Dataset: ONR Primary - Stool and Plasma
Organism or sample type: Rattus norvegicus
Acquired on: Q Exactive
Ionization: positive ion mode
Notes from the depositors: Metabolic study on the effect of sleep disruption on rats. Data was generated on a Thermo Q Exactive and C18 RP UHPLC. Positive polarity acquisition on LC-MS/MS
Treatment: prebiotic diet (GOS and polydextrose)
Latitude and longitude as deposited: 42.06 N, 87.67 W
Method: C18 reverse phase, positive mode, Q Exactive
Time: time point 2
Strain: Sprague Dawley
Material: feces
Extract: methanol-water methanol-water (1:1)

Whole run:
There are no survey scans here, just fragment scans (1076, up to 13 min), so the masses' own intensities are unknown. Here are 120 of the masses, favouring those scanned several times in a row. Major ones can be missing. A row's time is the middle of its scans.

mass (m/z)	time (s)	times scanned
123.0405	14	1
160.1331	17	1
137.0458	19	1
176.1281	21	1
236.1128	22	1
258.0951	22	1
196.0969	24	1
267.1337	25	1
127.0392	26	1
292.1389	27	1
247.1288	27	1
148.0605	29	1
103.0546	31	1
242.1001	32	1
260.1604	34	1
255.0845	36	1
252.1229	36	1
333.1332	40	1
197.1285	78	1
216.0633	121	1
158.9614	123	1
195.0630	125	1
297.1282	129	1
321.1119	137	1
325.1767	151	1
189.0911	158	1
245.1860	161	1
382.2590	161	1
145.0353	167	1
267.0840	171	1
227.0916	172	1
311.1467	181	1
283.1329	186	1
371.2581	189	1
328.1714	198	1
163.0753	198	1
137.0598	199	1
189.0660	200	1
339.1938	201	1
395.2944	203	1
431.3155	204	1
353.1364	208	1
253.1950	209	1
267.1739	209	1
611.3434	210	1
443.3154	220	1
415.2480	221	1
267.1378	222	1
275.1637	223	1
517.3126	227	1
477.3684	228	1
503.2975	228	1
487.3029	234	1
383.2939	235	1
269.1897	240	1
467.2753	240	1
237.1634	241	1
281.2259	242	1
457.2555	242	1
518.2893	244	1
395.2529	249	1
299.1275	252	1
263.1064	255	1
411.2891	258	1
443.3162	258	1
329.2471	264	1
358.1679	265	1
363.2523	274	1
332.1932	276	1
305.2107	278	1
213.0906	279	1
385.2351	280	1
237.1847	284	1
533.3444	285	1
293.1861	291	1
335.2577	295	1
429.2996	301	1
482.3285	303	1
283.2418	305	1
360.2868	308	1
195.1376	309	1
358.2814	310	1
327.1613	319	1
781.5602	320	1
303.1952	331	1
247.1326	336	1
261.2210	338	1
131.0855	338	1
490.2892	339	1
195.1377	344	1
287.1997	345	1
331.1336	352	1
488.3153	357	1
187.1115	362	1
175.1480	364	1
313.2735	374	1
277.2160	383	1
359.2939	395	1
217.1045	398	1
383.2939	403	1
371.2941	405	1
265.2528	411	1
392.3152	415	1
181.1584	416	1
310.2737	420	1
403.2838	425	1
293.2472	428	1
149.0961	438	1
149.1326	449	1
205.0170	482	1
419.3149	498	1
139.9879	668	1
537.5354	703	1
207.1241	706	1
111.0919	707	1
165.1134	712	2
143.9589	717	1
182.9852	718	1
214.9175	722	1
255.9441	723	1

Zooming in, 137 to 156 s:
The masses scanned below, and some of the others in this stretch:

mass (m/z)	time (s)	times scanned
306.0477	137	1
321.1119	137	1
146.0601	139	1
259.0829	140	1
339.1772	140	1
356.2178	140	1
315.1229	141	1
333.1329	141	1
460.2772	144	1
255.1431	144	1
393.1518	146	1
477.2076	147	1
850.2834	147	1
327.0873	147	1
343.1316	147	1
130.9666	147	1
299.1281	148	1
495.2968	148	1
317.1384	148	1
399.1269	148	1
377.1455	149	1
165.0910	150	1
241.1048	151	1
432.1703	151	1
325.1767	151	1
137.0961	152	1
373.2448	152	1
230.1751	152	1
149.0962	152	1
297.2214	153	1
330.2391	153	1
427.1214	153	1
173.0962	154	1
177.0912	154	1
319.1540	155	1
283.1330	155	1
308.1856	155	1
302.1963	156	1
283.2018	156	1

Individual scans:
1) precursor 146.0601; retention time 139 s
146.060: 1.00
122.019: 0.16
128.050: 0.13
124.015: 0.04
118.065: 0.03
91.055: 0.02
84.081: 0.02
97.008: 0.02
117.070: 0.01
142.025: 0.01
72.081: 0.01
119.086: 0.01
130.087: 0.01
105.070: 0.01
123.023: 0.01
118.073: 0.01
Ion formula C9H8NO+; adduct and structure open.

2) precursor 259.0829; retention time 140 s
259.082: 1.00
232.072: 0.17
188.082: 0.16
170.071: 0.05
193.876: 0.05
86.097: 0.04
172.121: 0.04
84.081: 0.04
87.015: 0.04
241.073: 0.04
Ion C12H11N4O3+, likely [M+H]+ of C12H10N4O3; structure open. A better scan would help confirm this.
Peak assignments: 259.082 precursor; 241.073 C12H9N4O2+; 232.072 C11H10N3O3+; 188.082 C10H10N3O+; 170.071 C10H8N3+
Ranked candidates for C12H10N4O3 [M+H]+: 0.09 8-methoxy-7-methyl-1H-benzo[g]pteridine-2,4-dione, COc1cc2nc3[nH]c(=O)[nH]c(=O)c3nc2cc1C; 0.06 11-hydroxylumichrome, Cc1cc2nc3[nH]c(=O)[nH]c(=O)c3nc2cc1CO; 0.85 not listed

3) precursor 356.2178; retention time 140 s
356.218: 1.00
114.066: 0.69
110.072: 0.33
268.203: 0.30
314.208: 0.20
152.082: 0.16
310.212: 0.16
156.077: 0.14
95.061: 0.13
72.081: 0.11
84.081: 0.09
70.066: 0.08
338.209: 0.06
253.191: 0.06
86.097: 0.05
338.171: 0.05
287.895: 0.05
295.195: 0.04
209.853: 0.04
[M+H]+ of C17H29N3O5, probably N(alpha)-acetyl-N(tele)-(1,4-dihydroxynonan-3-yl)-histidine, CCCCCC(O)C(CCO)n1cnc(CC(NC(C)=O)C(=O)O)c1. Likely class: Carboxylic acids and derivatives.
Peak assignments: 356.218 precursor; 338.209 C17H28N3O4+; 314.208 C15H28N3O4+; 310.212 C16H28N3O3+; 268.203 C14H26N3O2+; 253.191 C14H25N2O2+; 156.077 C6H10N3O2+; 152.082 C7H10N3O+; 114.066 C4H8N3O+; 110.072 C5H8N3+ histidine immonium; 95.061 C5H7N2+; 86.097 C5H12N+; 84.081 C5H10N+; 72.081 C4H10N+; 70.066 C4H8N+
Ranked candidates for C17H29N3O5 [M+H]+: 0.74 N(alpha)-acetyl-N(tele)-(1,4-dihydroxynonan-3-yl)-histidine, CCCCCC(O)C(CCO)n1cnc(CC(NC(C)=O)C(=O)O)c1; 0.26 not listed

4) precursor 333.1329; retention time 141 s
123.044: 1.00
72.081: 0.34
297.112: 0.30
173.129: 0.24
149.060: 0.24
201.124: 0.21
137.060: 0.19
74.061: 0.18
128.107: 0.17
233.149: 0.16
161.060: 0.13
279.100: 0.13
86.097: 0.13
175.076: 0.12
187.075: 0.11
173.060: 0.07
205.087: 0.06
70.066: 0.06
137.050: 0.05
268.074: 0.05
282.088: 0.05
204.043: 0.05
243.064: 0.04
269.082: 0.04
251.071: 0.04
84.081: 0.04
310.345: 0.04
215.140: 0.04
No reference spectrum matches. No confident formula. Losses from the precursor: 2 H2O to 297.112, C6H10O4 to 187.075. Low-mass fragments fit 173.129 C8H17N2O2+, 128.107 C7H14NO+, 123.044 C7H7O2+, 86.097 C5H12N+, 74.061 C3H8NO+.

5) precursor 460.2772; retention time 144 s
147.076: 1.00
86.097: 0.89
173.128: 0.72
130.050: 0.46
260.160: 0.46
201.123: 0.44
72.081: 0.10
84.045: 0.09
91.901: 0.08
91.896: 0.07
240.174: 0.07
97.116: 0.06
Ion C20H38N5O7+, likely [M+H]+ of C20H37N5O7; structure open.
Peak assignments: 260.160 C11H22N3O4+; 240.174 C17H22N+; 201.123 C9H17N2O3+; 173.128 C8H17N2O2+; 147.076 C5H11N2O3+; 130.050 C5H8NO3+; 86.097 C5H12N+; 84.045 C4H6NO+; 72.081 C4H10N+

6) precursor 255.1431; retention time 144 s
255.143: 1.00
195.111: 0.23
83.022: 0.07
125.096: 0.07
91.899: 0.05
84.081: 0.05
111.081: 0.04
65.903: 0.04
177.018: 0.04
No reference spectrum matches. No confident formula. Low-mass fragments fit 125.096 C8H13O+, 111.081 C7H11O+, 84.081 C5H10N+. Commonly read as 84.081 (lysine or pipecolate immonium), though other structures fit.

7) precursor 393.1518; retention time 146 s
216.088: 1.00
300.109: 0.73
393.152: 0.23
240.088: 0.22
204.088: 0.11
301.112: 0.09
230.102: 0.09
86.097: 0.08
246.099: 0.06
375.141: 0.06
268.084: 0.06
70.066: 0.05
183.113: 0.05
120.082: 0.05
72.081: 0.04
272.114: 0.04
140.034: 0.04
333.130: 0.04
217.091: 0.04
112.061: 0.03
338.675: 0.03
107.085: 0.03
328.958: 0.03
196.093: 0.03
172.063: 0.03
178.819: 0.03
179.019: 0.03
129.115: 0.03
[M+H]+ of C16H20N6O6; best candidate, uncertain: COC(=O)NC(C(=O)OC)C(O)Cc1c(C)nc2n(C)c3nc[nH]c3c(=O)n12.
Peak assignments: 393.152 precursor; 375.141 C16H19N6O5+; 300.109 C14H14N5O3+; 268.084 C13H10N5O2+; 246.099 C11H12N5O2+; 230.102 C10H16NO5+; 216.088 C10H10N5O+; 183.113 C9H15N2O2+; 120.082 C8H10N+; 86.097 C5H12N+; 72.081 C4H10N+; 70.066 C4H8N+
Ranked candidates for C16H20N6O6 [M+H]+: 0.65 COC(=O)NC(C(=O)OC)C(O)Cc1c(C)nc2n(C)c3nc[nH]c3c(=O)n12; 0.03 COC(=O)NC(CC(O)c1c(C)nc2n(C)c3nc[nH]c3c(=O)n12)C(=O)OC (in silico); 0.32 not listed

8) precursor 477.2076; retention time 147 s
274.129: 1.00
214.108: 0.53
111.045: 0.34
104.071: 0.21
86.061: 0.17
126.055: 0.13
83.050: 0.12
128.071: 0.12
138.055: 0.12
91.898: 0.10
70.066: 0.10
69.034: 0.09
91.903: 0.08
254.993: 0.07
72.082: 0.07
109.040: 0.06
Tentative composition C20H33N2O11+. This ion alone may not settle the call.
Peak assignments: 274.129 C12H20NO6+; 214.108 C10H16NO4+; 138.055 C7H8NO2+; 128.071 C6H10NO2+; 126.055 C6H8NO2+; 111.045 C6H7O2+; 109.040 C5H5N2O+; 104.071 C4H10NO2+; 86.061 C4H8NO+; 83.050 C5H7O+; 72.082 C4H10N+; 70.066 C4H8N+; 69.034 C4H5O+

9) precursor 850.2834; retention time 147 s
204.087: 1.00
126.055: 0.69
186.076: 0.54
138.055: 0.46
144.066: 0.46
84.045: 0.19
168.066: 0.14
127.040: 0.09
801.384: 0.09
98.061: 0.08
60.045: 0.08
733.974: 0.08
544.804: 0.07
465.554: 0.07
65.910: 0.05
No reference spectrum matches. No confident formula. Low-mass fragments fit 168.066 C8H10NO3+, 144.066 C6H10NO3+, 138.055 C7H8NO2+, 127.040 C6H7O3+, 126.055 C6H8NO2+, 98.061 C5H8NO+, 84.045 C4H6NO+. Commonly read as 84.045 (glutamate or glutamine fragment), though other structures fit.

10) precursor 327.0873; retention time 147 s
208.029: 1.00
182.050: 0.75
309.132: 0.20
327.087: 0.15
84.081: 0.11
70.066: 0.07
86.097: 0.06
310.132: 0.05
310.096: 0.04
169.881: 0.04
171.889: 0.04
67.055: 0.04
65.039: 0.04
[M+H]+ of C11H14N6O4S; best candidate, uncertain: CSc1nc(NC(=O)NC(C(=O)O)C(C)O)c2[nH]cnc2n1.
Peak assignments: 327.087 precursor; 208.029 C7H6N5OS+; 182.050 C6H8N5S+; 86.097 C5H12N+; 84.081 C5H10N+; 70.066 C4H8N+
Ranked candidates for C11H14N6O4S [M+H]+: 0.55 CSc1nc(NC(=O)NC(C(=O)O)C(C)O)c2[nH]cnc2n1; 0.45 not listed

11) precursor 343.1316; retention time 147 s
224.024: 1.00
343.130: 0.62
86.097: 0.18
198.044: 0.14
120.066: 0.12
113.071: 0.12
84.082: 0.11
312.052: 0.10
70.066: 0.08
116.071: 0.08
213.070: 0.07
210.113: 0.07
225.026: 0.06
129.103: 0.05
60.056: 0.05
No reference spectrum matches. No confident formula. Low-mass fragments fit 129.103 C6H13N2O+, 120.066 C4H10NO3+, 116.071 C5H10NO2+, 113.071 C5H9N2O+, 86.097 C5H12N+. Commonly read as 86.097 (leucine or isoleucine immonium), though other structures fit.

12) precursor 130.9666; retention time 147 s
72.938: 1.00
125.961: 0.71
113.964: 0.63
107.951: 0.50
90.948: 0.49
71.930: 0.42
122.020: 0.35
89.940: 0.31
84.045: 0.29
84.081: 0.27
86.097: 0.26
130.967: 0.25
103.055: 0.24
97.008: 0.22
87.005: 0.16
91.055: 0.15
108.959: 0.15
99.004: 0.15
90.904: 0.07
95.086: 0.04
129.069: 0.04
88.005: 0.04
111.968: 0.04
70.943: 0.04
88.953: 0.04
Reads as inorganic or metal-containing ion.

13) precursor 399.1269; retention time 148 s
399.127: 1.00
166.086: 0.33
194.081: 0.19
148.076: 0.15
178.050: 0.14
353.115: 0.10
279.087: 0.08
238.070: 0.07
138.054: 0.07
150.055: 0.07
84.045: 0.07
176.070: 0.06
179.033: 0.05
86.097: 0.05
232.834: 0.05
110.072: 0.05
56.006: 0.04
[M+Na]+ of C17H20N4O6, probably Riboflavin, Cc1cc2nc3c(=O)[nH]c(=O)nc-3n(CC(O)C(O)C(O)CO)c2cc1C. A better scan would help confirm this.
Peak assignments: 399.127 precursor; 238.070 C9H13NNaO5+; 194.081 C10H12NO3+; 178.050 C9H8NO3+; 176.070 C10H10NO2+; 166.086 C9H12NO2+; 150.055 C8H8NO2+; 148.076 C9H10NO+; 138.054 C7H8NO2+; 110.072 C5H8N3+; 86.097 C5H12N+; 84.045 C4H6NO+
Ranked candidates for C17H20N4O6 [M+Na]+: 0.80 Riboflavin, Cc1cc2nc3c(=O)[nH]c(=O)nc-3n(CC(O)C(O)C(O)CO)c2cc1C; 0.20 not listed

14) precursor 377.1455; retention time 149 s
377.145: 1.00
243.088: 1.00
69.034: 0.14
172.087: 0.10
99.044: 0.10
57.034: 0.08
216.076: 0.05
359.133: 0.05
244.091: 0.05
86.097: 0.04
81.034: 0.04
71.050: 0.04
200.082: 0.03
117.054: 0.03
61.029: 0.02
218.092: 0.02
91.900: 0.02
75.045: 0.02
Comes out with scan 13, and the two masses fit one molecule, C17H20N4O6, as [M+Na]+ there and [M+H]+ here. Riboflavin, C17H20N4O6, [M+H]+, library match (level 2). SMILES Cc1cc2nc3c(O)nc(=O)nc-3n(CC(O)C(O)C(O)CO)c2cc1C. Class: Organoheterocyclic compounds > Pteridines and derivatives.
Peak assignments: 377.145 precursor; 216.076 C11H10N3O2+; 200.082 C11H10N3O+; 172.087 C10H10N3+; 117.054 C5H9O3+; 99.044 C5H7O2+; 81.034 C5H5O+; 75.045 C3H7O2+; 71.050 C4H7O+; 69.034 C4H5O+; 61.029 C2H5O2+; 57.034 C3H5O+

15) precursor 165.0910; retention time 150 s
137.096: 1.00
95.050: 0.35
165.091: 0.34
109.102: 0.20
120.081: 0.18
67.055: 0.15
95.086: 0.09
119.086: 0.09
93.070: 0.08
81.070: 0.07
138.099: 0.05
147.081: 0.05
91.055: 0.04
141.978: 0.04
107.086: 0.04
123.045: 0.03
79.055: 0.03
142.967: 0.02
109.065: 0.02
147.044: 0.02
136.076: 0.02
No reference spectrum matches. Formula candidates: C10H13O2+, score 0.93. If C10H13O2+: assigned product ions: 147.081 C10H11O+, 137.096 C9H13O+, 119.086 C9H11+, 109.102 C8H13+, 107.086 C8H11+, 95.086 C7H11+, 95.050 C6H7O+, 93.070 C7H9+, 91.055 C7H7+, 81.070 C6H9+, 67.055 C5H7+. Losses from the precursor: CO to 137.096.

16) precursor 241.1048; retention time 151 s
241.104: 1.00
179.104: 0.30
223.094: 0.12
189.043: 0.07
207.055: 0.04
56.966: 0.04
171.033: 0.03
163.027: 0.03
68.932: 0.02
Ion C10H18NaO5+, likely [M+Na]+ of C10H18O5; structure open.
Peak assignments: 241.104 precursor; 223.094 C10H16NaO4+; 179.104 C9H16NaO2+
Ranked candidates for C10H18O5 [M+Na]+: 0.21 Hydroxysebacic acid, O=C(O)CCCCCCC(O)CC(=O)O; 0.79 not listed

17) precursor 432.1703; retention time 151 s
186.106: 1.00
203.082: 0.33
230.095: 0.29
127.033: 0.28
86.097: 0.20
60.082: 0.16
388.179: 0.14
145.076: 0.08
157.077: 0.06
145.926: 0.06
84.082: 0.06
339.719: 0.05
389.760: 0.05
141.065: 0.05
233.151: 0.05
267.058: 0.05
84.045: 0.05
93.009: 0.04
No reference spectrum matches. No confident formula. Low-mass fragments fit 157.077 C10H9N2+, 145.076 C9H9N2+.

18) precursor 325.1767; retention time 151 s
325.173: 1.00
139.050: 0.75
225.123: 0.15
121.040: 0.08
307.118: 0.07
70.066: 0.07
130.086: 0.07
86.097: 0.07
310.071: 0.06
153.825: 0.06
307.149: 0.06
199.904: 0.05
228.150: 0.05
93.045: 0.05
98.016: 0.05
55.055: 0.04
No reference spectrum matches. No confident formula. Low-mass fragments fit 139.050 C6H7N2O2+, 130.086 C6H12NO2+, 93.045 C5H5N2+, 86.097 C5H12N+.

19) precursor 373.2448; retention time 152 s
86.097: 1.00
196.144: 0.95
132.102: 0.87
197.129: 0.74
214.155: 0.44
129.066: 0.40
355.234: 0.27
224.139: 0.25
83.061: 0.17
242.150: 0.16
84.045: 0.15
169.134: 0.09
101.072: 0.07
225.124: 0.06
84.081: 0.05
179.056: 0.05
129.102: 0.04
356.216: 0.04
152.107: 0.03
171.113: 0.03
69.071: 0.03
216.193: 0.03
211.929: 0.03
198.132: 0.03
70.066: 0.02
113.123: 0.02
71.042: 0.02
Ion C17H33N4O5+, likely [M+H]+ of C17H32N4O5; structure open.
Peak assignments: 355.234 C17H31N4O4+; 242.150 C11H20N3O3+; 225.124 C11H17N2O3+; 224.139 C11H18N3O2+; 214.155 C10H20N3O2+; 197.129 C10H17N2O2+; 196.144 C10H18N3O+; 179.056 C7H7N4O2+; 169.134 C9H17N2O+; 132.102 C6H14NO2+; 129.102 C6H13N2O+; 129.066 C5H9N2O2+; 101.072 C4H9N2O+; 86.097 C5H12N+; 84.081 C5H10N+; 84.045 C4H6NO+; 83.061 C4H7N2+
Ranked candidates for C17H32N4O5 [M+H]+: 0.08 Gln-Ile-Leu, CCC(C)C(NC(=O)C(N)CCC(N)=O)C(=O)NC(CC(C)C)C(=O)O; 0.05 Gln-Leu-Ile, CCC(C)C(NC(=O)C(CC(C)C)NC(=O)C(N)CCC(N)=O)C(=O)O; 0.05 Gln-Leu-Leu, CC(C)CC(NC(=O)C(CC(C)C)NC(=O)C(N)CCC(N)=O)C(=O)O; 0.82 not listed

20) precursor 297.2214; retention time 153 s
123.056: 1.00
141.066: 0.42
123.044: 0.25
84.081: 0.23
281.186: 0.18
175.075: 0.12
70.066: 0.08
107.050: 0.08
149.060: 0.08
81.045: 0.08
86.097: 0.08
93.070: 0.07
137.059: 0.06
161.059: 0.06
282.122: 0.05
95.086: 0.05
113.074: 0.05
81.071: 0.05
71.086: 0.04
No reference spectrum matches. No confident formula. Low-mass fragments fit 107.050 C7H7O+, 93.070 C7H9+, 84.081 C5H10N+, 70.066 C4H8N+. Commonly read as 84.081 (lysine or pipecolate immonium), though other structures fit.

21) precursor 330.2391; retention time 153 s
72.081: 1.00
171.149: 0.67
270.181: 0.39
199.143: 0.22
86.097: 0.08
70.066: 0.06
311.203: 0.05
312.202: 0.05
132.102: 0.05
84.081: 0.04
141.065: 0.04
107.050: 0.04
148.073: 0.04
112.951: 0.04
Ion C16H32N3O4+, likely [M+H]+ of C16H31N3O4; structure open.
Peak assignments: 270.181 C13H24N3O3+; 199.143 C10H19N2O2+; 171.149 C9H19N2O+; 132.102 C6H14NO2+; 86.097 C5H12N+; 84.081 C5H10N+; 72.081 C4H10N+; 70.066 C4H8N+
Ranked candidates for C16H31N3O4 [M+H]+: 0.29 Val-Val-Leu, CC(C)CC(NC(=O)C(NC(=O)C(N)C(C)C)C(C)C)C(=O)O; 0.18 Val-Val-Ile, CCC(C)C(NC(=O)C(NC(=O)C(N)C(C)C)C(C)C)C(=O)O; 0.53 not listed

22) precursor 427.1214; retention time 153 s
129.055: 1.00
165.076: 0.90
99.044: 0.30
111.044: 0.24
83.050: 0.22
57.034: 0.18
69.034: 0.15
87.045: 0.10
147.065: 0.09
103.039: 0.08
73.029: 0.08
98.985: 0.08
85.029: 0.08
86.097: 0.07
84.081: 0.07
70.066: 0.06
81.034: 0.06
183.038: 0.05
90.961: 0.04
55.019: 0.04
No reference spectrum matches. No confident formula. Low-mass fragments fit 165.076 C6H13O5+, 147.065 C6H11O4+, 129.055 C6H9O3+, 111.044 C6H7O2+, 103.039 C4H7O3+, 99.044 C5H7O2+, 87.045 C4H7O2+, 86.097 C5H12N+, 84.081 C5H10N+, 83.050 C5H7O+, 81.034 C5H5O+, 73.029 C3H5O2+.

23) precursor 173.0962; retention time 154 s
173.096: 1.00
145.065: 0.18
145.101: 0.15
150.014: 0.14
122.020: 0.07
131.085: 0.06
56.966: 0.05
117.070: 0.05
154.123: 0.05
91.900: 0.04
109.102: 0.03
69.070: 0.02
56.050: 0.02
Tentative composition C12H13O+.
Peak assignments: 173.096 precursor; 145.101 C11H13+; 145.065 C10H9O+; 131.085 C10H11+; 117.070 C9H9+; 69.070 C5H9+

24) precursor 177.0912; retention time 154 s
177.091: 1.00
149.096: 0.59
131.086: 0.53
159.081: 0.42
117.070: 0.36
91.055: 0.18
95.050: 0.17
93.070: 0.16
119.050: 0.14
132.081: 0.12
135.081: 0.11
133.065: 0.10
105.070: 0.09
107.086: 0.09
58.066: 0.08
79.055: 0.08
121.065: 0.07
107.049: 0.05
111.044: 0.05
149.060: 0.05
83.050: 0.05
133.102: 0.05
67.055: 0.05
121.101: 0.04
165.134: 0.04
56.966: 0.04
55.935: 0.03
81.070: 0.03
Ion C11H13O2+, likely [M+H]+ of C11H12O2; structure open.
Peak assignments: 177.091 precursor; 159.081 C11H11O+; 149.096 C10H13O+; 149.060 C9H9O2+; 135.081 C9H11O+; 133.102 C10H13+; 133.065 C9H9O+; 131.086 C10H11+; 121.101 C9H13+; 121.065 C8H9O+; 119.050 C8H7O+; 117.070 C9H9+; 111.044 C6H7O2+; 107.086 C8H11+; 107.049 C7H7O+; 105.070 C8H9+; 95.050 C6H7O+; 93.070 C7H9+; 91.055 C7H7+; 83.050 C5H7O+; 81.070 C6H9+; 79.055 C6H7+; 67.055 C5H7+
Ranked candidates for C11H12O2 [M+H]+: 0.06 tetracyclo[6.3.0.02,6.05,9]undecane-3,11-dione, O=C1CC2C3CC(=O)C4C3CC2C14; 0.04 2,3a,5,6,7,7a-hexahydro-1H-cyclopenta[a]pentalene-3,4-dione, O=C1CCC2=C1C1C(=O)CCC1C2; 0.90 not listed

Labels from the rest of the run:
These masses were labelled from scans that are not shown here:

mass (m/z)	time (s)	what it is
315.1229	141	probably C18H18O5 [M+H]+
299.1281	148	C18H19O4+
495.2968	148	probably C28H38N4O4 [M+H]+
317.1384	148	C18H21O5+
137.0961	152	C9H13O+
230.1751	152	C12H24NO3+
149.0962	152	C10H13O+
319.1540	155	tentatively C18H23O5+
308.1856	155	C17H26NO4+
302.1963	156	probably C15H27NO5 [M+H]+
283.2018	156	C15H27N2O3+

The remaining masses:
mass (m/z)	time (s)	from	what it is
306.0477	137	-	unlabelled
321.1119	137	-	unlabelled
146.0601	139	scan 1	probably C9H8NO+
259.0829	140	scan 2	probably C12H10N4O3 [M+H]+
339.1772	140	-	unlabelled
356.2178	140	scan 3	likely N(alpha)-acetyl-N(tele)-(1,4-dihydroxynonan-3-yl)-histidine, C17H29N3O5 [M+H]+
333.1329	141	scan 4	unlabelled
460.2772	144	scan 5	probably C20H37N5O7 [M+H]+
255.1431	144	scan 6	unlabelled
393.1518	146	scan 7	tentatively COC(=O)NC(C(=O)OC)C(O)Cc1c(C)nc2n(C)c3nc[nH]c3c(=O)n12, C16H20N6O6 [M+H]+
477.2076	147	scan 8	tentatively C20H33N2O11+
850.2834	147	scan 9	unlabelled
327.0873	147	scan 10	tentatively CSc1nc(NC(=O)NC(C(=O)O)C(C)O)c2[nH]cnc2n1, C11H14N6O4S [M+H]+
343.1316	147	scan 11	unlabelled
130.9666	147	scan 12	probably an inorganic or metal-containing ion
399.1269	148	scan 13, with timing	probably [M+Na]+ of the molecule that gives 377.1455 (putatively Riboflavin)
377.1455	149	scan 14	putatively Riboflavin, C17H20N4O6 [M+H]+
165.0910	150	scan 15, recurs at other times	unlabelled (perhaps background, or a peak's tail)
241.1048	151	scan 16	probably C10H18O5 [M+Na]+
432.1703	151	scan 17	unlabelled
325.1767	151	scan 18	unlabelled
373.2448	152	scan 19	probably C17H32N4O5 [M+H]+
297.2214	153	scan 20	unlabelled
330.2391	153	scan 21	probably C16H31N3O4 [M+H]+
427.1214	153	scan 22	unlabelled
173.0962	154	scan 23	tentatively C12H13O+
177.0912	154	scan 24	probably C11H12O2 [M+H]+
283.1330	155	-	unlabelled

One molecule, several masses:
- At 149 s, 2 masses probably come from one molecule, putatively Riboflavin (C17H20N4O6): 377.1455 [M+H]+ and 399.1269 [M+Na]+.